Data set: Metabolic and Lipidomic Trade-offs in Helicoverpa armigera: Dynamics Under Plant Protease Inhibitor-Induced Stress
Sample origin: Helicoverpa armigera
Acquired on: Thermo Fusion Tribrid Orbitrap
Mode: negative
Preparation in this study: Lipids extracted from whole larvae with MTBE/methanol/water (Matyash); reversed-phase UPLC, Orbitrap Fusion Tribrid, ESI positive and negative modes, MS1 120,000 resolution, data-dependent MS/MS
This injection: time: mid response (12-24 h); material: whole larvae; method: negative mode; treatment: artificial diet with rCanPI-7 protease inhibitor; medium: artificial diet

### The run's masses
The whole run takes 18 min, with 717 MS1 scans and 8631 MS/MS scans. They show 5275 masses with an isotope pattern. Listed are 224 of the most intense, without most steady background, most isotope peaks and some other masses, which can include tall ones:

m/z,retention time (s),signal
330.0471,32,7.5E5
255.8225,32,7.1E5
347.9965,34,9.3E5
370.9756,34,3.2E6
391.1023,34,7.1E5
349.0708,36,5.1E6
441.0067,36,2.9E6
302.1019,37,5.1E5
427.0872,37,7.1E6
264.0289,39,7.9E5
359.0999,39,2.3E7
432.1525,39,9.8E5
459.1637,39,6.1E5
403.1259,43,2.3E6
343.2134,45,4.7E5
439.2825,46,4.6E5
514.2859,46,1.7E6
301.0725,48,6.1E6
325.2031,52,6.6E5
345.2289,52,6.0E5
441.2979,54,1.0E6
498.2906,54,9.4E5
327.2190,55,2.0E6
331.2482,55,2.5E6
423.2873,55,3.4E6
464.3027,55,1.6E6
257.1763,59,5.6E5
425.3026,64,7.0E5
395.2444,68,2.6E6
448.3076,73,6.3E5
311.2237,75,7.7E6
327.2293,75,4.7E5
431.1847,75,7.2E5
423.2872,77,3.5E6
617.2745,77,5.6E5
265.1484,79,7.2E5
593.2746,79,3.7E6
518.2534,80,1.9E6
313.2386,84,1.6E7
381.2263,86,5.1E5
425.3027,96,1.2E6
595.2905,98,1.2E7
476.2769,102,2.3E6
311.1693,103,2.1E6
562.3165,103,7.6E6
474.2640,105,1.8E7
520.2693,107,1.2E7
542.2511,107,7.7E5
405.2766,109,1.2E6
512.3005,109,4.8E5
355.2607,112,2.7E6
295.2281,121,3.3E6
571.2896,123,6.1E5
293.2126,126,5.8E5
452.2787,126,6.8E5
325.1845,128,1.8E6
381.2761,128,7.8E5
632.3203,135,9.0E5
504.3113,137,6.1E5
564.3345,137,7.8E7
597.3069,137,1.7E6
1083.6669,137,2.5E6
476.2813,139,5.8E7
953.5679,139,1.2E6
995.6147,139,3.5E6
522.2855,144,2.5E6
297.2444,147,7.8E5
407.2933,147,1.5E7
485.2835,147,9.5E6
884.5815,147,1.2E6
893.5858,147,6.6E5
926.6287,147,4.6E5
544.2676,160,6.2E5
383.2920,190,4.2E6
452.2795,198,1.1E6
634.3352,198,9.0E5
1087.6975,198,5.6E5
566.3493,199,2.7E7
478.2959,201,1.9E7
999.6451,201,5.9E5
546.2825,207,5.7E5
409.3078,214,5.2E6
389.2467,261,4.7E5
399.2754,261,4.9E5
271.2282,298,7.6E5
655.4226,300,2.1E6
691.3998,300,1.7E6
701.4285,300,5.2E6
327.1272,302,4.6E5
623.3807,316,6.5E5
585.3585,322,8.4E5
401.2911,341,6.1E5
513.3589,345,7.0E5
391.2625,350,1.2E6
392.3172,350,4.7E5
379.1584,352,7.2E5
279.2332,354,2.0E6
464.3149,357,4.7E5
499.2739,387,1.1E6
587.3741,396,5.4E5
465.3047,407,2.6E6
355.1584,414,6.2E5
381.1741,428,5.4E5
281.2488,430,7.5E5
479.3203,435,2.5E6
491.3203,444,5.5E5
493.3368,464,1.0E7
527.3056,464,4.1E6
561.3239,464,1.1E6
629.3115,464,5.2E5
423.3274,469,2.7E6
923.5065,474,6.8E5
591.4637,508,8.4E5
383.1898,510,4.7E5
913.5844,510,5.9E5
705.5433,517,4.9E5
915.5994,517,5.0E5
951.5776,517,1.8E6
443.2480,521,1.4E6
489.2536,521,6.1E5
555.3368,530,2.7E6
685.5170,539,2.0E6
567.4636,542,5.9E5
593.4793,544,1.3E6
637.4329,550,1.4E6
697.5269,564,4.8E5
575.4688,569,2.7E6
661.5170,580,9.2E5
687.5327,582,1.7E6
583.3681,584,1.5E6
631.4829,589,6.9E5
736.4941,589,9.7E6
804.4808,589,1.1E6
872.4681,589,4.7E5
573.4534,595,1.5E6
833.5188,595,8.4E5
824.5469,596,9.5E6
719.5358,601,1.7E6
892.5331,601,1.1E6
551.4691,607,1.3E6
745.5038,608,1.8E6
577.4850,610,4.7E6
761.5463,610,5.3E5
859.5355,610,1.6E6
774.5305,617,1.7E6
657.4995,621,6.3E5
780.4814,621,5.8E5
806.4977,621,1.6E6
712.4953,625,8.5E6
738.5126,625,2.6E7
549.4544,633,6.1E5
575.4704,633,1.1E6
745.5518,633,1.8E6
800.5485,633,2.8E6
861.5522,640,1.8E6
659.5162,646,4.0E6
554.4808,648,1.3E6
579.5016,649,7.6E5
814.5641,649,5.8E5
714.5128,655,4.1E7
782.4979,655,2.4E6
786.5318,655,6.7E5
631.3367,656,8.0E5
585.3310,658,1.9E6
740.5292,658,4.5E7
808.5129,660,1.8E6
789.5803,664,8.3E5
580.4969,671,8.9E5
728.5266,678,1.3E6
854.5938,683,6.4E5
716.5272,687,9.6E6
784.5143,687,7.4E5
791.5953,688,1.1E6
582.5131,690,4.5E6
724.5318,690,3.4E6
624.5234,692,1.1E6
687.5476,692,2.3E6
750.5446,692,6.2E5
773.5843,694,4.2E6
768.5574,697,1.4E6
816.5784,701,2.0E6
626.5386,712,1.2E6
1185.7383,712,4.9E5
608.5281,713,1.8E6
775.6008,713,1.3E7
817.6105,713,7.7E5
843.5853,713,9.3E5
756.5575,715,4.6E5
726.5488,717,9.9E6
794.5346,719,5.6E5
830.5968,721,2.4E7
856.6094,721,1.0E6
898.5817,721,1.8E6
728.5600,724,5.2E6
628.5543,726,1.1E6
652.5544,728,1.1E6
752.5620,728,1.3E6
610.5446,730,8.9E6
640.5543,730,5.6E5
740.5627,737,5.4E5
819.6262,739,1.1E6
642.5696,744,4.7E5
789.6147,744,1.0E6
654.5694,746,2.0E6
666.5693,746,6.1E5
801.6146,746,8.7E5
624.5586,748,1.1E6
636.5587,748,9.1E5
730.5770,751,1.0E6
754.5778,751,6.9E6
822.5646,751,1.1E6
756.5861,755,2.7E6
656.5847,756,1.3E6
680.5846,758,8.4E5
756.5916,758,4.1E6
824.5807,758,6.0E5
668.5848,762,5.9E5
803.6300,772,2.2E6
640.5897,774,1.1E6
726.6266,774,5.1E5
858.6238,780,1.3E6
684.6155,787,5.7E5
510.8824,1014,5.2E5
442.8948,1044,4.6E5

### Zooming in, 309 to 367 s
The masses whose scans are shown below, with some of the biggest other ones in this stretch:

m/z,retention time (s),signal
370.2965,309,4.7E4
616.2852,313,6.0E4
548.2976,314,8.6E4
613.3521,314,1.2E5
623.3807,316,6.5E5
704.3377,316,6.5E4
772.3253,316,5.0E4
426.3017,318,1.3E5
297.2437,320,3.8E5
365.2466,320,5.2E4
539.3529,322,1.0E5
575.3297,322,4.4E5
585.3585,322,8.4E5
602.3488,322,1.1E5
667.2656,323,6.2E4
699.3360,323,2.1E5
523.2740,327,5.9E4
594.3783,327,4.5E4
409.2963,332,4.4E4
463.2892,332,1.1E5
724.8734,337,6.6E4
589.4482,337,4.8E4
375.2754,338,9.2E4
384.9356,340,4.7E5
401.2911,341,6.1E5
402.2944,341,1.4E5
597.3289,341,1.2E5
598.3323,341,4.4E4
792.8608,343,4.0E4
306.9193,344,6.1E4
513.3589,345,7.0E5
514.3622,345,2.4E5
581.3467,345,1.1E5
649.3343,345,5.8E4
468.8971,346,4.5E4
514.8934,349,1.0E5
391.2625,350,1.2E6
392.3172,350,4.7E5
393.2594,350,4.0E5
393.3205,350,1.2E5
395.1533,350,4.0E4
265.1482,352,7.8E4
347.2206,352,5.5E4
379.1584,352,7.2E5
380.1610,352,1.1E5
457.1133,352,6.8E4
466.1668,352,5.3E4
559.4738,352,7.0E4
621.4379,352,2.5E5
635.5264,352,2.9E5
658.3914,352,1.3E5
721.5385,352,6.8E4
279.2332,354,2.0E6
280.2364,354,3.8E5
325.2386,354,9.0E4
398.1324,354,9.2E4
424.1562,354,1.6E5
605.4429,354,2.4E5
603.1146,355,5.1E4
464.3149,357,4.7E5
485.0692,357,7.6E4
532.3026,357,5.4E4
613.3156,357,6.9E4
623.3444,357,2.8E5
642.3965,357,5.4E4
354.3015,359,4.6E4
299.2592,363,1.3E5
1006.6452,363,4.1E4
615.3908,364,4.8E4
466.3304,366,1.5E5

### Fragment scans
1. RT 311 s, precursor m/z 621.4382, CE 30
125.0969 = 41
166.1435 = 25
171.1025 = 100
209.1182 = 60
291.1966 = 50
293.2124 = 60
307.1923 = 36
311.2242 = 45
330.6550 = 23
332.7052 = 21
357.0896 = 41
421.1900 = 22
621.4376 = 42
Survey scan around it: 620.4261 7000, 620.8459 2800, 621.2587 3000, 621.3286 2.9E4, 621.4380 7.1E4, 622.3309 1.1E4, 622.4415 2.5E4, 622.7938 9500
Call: Ion formula probably C36H61O8-.
Fragment ions:
m/z 125.0969 C8H13O-
m/z 171.1025 C9H15O3-
m/z 209.1182 C12H17O3-
m/z 291.1966 C18H27O3-
m/z 293.2124 C18H29O3-
m/z 307.1923 C18H27O4-
m/z 311.2242 C18H31O4-
m/z 621.4376 C36H61O8- (precursor)

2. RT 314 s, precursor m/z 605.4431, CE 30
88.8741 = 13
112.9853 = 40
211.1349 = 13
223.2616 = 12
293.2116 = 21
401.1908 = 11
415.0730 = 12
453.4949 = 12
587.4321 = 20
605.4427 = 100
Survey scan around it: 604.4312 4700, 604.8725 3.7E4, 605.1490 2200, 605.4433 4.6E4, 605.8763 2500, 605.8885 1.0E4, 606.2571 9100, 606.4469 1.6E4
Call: Ion formula probably C36H61O7-. The spectrum may be mixed.

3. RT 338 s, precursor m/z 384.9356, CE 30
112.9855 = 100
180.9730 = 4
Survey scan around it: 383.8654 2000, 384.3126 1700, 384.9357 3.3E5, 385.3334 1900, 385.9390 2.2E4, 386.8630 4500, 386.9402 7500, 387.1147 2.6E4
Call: Probably not a sample metabolite as such: salt cluster ion, C6O6F9Na2-.

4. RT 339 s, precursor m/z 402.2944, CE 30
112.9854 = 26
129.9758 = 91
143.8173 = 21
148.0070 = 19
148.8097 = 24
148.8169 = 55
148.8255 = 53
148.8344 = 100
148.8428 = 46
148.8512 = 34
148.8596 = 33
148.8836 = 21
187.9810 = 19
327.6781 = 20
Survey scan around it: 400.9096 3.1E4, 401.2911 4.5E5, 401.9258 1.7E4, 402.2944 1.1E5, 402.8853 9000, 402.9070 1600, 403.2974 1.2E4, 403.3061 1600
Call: Ion formula probably C22H41O6-. What was isolated is the M+1 isotope of that ion.

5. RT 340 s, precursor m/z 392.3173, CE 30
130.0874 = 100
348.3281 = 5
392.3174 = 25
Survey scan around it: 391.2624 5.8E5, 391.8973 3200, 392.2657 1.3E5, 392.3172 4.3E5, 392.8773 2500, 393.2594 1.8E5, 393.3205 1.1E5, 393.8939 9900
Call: Likely the lipid FA 18:2 amide of leucine (C24H43NO3, [M-H]-).
Fragment ions:
m/z 130.0874 C6H12NO2-
m/z 348.3281 C23H42NO- (CO2 lost)
m/z 392.3174 C24H42NO3- (precursor)

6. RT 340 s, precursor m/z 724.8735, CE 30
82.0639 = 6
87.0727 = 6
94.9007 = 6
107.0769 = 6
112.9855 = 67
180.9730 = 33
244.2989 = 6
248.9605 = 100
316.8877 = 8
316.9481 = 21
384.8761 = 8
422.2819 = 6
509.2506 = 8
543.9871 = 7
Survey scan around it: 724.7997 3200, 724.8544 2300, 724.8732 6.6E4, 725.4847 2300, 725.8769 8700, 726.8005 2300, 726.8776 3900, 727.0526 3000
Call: Probably not a sample metabolite as such: salt cluster ion, C11H7O18F6Na8-.

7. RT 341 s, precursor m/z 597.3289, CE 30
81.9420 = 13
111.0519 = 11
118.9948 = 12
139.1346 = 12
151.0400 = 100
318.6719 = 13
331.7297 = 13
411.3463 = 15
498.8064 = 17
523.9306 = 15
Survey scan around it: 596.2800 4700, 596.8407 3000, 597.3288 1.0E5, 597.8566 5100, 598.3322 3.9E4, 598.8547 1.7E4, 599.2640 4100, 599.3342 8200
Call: Ion formula probably C31H49O11-. A better scan would help confirm this.

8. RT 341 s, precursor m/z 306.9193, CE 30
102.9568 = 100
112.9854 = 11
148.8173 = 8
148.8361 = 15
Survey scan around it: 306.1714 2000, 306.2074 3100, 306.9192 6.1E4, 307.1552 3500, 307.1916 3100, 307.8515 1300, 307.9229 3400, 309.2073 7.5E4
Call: Likely inorganic or metal-containing ion.

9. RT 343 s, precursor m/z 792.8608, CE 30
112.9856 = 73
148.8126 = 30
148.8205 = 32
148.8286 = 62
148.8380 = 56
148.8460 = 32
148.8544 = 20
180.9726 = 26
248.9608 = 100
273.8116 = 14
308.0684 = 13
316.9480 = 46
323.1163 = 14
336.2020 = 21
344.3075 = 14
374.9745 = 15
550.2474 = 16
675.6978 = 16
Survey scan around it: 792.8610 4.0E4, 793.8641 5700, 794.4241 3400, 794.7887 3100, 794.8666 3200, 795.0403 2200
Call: Probably not a sample metabolite as such: salt cluster ion, C12O12F18Na5-.

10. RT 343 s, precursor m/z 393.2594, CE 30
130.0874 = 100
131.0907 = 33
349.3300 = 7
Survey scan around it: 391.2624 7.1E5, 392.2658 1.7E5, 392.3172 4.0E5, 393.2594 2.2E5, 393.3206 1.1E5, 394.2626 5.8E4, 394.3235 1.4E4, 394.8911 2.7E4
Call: Ranked ion formulas (unconfirmed): C22H37N2O2S-, score 0.74. If right, neutral C22H38N2O2S, [M-H]-. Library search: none.

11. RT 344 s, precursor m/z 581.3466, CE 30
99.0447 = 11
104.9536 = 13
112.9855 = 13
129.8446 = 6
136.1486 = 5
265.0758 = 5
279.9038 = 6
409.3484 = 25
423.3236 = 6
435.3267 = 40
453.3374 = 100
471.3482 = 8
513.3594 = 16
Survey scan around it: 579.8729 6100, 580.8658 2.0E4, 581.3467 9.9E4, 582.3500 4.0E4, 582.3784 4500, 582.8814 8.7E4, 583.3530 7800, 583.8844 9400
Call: Ion formula probably C33H50NaO7-. This ion alone may not settle the call.
Fragment ions:
m/z 99.0447 C5H7O2-
m/z 112.9855 C2H2NaO4-
m/z 409.3484 C29H45O-
m/z 423.3236 C27H44NaO2-
m/z 513.3594 C32H49O5- (CHNaO2 lost)

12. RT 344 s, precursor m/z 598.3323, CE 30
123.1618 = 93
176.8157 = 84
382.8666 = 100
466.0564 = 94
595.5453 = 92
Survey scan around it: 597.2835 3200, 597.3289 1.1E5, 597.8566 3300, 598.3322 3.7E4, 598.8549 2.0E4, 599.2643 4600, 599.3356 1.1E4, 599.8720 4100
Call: Ion formula probably C31H49O11-. What was isolated is the M+1 isotope of that ion.

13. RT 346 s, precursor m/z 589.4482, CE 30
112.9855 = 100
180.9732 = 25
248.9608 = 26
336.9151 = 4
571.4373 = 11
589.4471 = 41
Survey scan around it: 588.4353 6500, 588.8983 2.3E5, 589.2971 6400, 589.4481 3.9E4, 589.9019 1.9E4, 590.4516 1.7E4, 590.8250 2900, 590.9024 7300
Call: Ion formula probably C36H61O6-. This ion alone may not settle the call. Much of the strong signal is not assigned to this ion. The spectrum may be mixed.

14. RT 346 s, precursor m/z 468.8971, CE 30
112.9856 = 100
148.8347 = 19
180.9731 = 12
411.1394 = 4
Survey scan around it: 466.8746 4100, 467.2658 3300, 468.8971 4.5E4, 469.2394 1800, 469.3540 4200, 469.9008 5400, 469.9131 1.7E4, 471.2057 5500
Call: Likely inorganic or metal-containing ion.

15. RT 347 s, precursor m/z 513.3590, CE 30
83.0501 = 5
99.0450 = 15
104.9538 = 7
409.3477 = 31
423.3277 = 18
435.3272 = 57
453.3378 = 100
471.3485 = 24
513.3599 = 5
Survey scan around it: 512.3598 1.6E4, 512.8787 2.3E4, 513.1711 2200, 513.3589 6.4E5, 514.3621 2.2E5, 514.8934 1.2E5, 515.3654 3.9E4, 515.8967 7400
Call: Ion formula probably C32H49O5-.
Fragment ions:
m/z 83.0501 C5H7O-
m/z 99.0450 C5H7O2-
m/z 409.3477 C29H45O-
m/z 423.3277 C29H43O2- (C3H6O3 lost)
m/z 435.3272 C30H43O2- (C2H6O3 lost)
m/z 453.3378 C30H45O3- (C2H4O2 lost)
m/z 471.3485 C30H47O4- (C2H2O lost)
m/z 513.3599 C32H49O5- (precursor)

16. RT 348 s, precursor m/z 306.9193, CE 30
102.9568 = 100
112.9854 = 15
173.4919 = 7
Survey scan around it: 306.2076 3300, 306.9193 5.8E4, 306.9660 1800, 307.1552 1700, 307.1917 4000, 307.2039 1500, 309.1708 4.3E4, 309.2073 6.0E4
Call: Probably not a sample metabolite as such: salt cluster ion, C4H4O8ClNa4-. A better scan would help confirm this.

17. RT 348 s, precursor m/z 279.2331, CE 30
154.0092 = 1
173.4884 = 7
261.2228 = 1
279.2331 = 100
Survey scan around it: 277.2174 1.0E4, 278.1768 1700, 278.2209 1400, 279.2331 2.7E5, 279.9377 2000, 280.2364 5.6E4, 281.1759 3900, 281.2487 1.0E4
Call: Ion formula probably C18H31O2-. A better scan would help confirm this.

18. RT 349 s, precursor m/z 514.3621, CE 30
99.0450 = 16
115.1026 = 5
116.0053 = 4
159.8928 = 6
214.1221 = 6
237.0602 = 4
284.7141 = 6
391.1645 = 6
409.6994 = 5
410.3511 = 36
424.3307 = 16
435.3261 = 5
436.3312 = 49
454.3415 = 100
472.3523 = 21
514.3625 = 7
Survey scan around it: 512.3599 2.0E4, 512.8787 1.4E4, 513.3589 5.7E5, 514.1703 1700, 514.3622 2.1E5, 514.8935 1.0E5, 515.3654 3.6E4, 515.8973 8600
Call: Ion formula probably C32H49O5-. What was isolated is the M+1 isotope of that ion.

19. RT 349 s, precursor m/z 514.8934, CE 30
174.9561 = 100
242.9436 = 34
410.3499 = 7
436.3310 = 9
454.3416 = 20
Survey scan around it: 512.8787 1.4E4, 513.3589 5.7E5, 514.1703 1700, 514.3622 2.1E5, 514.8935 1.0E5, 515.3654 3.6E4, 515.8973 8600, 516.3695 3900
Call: Likely inorganic or metal-containing ion. The spectrum may be mixed.

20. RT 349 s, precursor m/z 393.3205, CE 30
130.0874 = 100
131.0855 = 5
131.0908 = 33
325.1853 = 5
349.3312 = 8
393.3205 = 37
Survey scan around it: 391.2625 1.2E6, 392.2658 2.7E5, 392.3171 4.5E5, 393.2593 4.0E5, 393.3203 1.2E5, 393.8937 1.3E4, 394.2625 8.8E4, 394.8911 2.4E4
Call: Likely the lipid FA 18:2 amide of leucine (C24H43NO3, [M-H]-). What was isolated is the M+1 isotope of that ion. The spectrum may be mixed.

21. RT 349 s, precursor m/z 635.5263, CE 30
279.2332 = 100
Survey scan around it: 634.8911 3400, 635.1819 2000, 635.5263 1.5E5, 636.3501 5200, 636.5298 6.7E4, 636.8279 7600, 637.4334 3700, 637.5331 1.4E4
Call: Ion formula probably C39H71O6-. A better scan would help confirm this.
Fragment ions:
m/z 279.2332 C18H31O2-

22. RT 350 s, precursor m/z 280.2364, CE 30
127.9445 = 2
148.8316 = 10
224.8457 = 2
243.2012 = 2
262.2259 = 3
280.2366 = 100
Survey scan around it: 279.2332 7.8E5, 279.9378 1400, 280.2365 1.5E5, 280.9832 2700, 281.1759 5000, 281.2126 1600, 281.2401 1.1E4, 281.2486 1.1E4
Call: Ion formula probably C18H31O2-. What was isolated is the M+1 isotope of that ion.

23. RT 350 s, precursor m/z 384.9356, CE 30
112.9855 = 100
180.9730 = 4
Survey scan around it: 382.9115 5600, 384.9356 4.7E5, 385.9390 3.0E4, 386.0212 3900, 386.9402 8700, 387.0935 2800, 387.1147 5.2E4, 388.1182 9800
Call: Probably not a sample metabolite as such: salt cluster ion, C6O6F9Na2-.

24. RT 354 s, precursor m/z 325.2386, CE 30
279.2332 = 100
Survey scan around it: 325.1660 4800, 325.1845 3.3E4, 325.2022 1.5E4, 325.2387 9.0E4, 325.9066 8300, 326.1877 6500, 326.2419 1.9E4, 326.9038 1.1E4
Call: The ion is C19H33O4-.
Fragment ions:
m/z 279.2332 C18H31O2- (CH2O2 lost)

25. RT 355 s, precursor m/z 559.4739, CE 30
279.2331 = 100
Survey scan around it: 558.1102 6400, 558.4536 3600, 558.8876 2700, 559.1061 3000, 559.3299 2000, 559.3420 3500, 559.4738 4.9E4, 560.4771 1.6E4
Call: Comes out with scan 17, and together they fit one molecule, C18H32O2, as [M-H]- there and [2M-H]- here. The ion is then C36H63O4-.
Fragment ions:
m/z 279.2331 C18H31O2-

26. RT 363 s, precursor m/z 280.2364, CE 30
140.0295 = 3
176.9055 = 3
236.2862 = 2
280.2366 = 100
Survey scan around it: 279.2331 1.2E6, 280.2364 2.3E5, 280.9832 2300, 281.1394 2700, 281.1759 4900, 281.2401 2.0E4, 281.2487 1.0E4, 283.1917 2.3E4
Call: Ion formula probably C18H31O2-. What was isolated is the M+1 isotope of that ion.

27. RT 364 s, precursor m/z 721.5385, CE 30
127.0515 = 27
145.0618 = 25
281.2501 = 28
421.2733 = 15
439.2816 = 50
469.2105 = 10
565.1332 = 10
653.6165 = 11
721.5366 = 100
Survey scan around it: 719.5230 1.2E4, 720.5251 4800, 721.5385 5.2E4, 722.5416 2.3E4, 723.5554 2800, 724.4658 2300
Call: Ion formula probably C41H73N2O8-.
Fragment ions:
m/z 127.0515 C5H7N2O2-
m/z 145.0618 C5H9N2O3-
m/z 281.2501 C18H33O2-
m/z 421.2733 C23H37N2O5-
m/z 439.2816 C23H39N2O6-
m/z 721.5366 C41H73N2O8- (precursor)

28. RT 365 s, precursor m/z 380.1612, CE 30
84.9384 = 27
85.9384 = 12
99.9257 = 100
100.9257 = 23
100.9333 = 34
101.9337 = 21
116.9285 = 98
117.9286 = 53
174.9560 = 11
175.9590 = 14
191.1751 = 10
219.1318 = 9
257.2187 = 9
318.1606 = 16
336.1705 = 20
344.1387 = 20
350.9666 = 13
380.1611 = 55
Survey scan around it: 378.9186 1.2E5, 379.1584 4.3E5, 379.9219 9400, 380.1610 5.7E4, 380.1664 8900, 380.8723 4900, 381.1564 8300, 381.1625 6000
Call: Losses from the precursor: 2 H2O to 344.1387, CO2 to 336.1705. No formula scored well. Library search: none.

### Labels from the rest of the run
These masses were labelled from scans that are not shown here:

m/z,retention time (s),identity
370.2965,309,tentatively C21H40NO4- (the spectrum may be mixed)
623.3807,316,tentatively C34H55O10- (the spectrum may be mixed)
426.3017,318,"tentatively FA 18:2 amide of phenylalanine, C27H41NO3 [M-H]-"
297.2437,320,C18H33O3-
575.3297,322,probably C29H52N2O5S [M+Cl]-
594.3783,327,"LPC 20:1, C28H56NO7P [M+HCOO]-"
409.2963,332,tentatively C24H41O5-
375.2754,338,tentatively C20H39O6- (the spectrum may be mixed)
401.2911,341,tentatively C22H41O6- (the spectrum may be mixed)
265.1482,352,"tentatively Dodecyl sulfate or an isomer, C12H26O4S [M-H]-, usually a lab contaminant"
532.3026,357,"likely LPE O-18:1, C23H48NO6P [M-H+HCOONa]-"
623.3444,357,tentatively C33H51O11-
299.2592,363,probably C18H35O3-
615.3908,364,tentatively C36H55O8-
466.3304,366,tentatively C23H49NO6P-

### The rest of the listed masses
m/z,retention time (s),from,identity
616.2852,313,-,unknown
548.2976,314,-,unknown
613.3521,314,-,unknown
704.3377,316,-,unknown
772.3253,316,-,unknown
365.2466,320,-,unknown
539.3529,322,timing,probably [M-H]- of the molecule that gives 575.3297 (C29H52N2O5S)
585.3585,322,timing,probably [M+HCOO]- of the molecule that gives 575.3297 (C29H52N2O5S)
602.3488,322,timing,probably [M+NO3]- of the molecule that gives 575.3297 (C29H52N2O5S)
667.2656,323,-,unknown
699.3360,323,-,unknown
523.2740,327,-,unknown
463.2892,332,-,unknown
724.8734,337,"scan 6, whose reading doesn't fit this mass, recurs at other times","unknown (perhaps background, or a peak's tail)"
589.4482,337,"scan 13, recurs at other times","tentatively C36H61O6- (the spectrum may be mixed) (perhaps background, or a peak's tail)"
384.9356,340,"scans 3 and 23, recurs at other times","probably a salt cluster ion (perhaps background, or a peak's tail)"
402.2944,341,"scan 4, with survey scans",probably an isotope peak of 401.2911
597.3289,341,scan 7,tentatively C31H49O11-
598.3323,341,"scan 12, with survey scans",probably an isotope peak of 597.3289
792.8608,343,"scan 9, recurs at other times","probably a salt cluster ion (perhaps background, or a peak's tail)"
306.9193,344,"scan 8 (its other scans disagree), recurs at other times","probably an inorganic or metal-containing ion (perhaps background, or a peak's tail)"
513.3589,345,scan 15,tentatively C32H49O5-
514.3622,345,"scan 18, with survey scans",probably an isotope peak of 513.3589
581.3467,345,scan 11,tentatively C33H50NaO7-
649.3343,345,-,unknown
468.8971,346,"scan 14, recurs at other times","probably an inorganic or metal-containing ion (perhaps background, or a peak's tail)"
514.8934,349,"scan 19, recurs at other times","probably an inorganic or metal-containing ion (perhaps background, or a peak's tail)"
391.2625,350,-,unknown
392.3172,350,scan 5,"likely FA 18:2 amide of leucine, C24H43NO3 [M-H]-"
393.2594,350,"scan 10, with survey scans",probably an isotope peak of 391.2625
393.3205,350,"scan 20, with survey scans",probably an isotope peak of 392.3172
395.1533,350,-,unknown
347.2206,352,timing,probably [M-H+HCOONa]- of the molecule that gives 279.2332 (tentatively C18H32O2)
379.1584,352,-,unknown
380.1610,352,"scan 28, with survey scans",probably an isotope peak of 379.1584
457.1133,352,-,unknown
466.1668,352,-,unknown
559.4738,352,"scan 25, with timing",probably [2M-H]- of the molecule that gives 279.2332 (tentatively C18H32O2)
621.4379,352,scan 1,tentatively C36H61O8-
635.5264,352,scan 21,tentatively C39H71O6-
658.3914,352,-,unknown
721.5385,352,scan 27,tentatively C41H73N2O8-
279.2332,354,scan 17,"tentatively C18H31O2-, which with 347.2206 and 559.4738 fits [M-H]- of C18H32O2"
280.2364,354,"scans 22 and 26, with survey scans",probably an isotope peak of 279.2332
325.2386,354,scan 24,C19H33O4-
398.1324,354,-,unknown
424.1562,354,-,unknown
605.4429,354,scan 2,tentatively C36H61O7- (the spectrum may be mixed)
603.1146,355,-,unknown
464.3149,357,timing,probably [M-H]- of the molecule that gives 532.3026 (likely LPE O-18:1)
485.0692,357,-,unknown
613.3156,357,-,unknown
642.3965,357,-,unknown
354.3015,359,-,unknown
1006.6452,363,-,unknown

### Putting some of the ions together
- At 322 s, 4 masses probably come from one molecule, C29H52N2O5S: 575.3297 [M+Cl]-, 539.3529 [M-H]-, 585.3585 [M+HCOO]- and 602.3488 [M+NO3]-.
- At 354 s, 3 masses probably come from one molecule, C18H32O2: 279.2332 [M-H]-, 347.2206 [M-H+HCOONa]- and 559.4738 [2M-H]-.
- At 357 s, 2 masses probably come from one molecule, likely LPE O-18:1 (C23H48NO6P): 532.3026 [M-H+HCOONa]- and 464.3149 [M-H]-.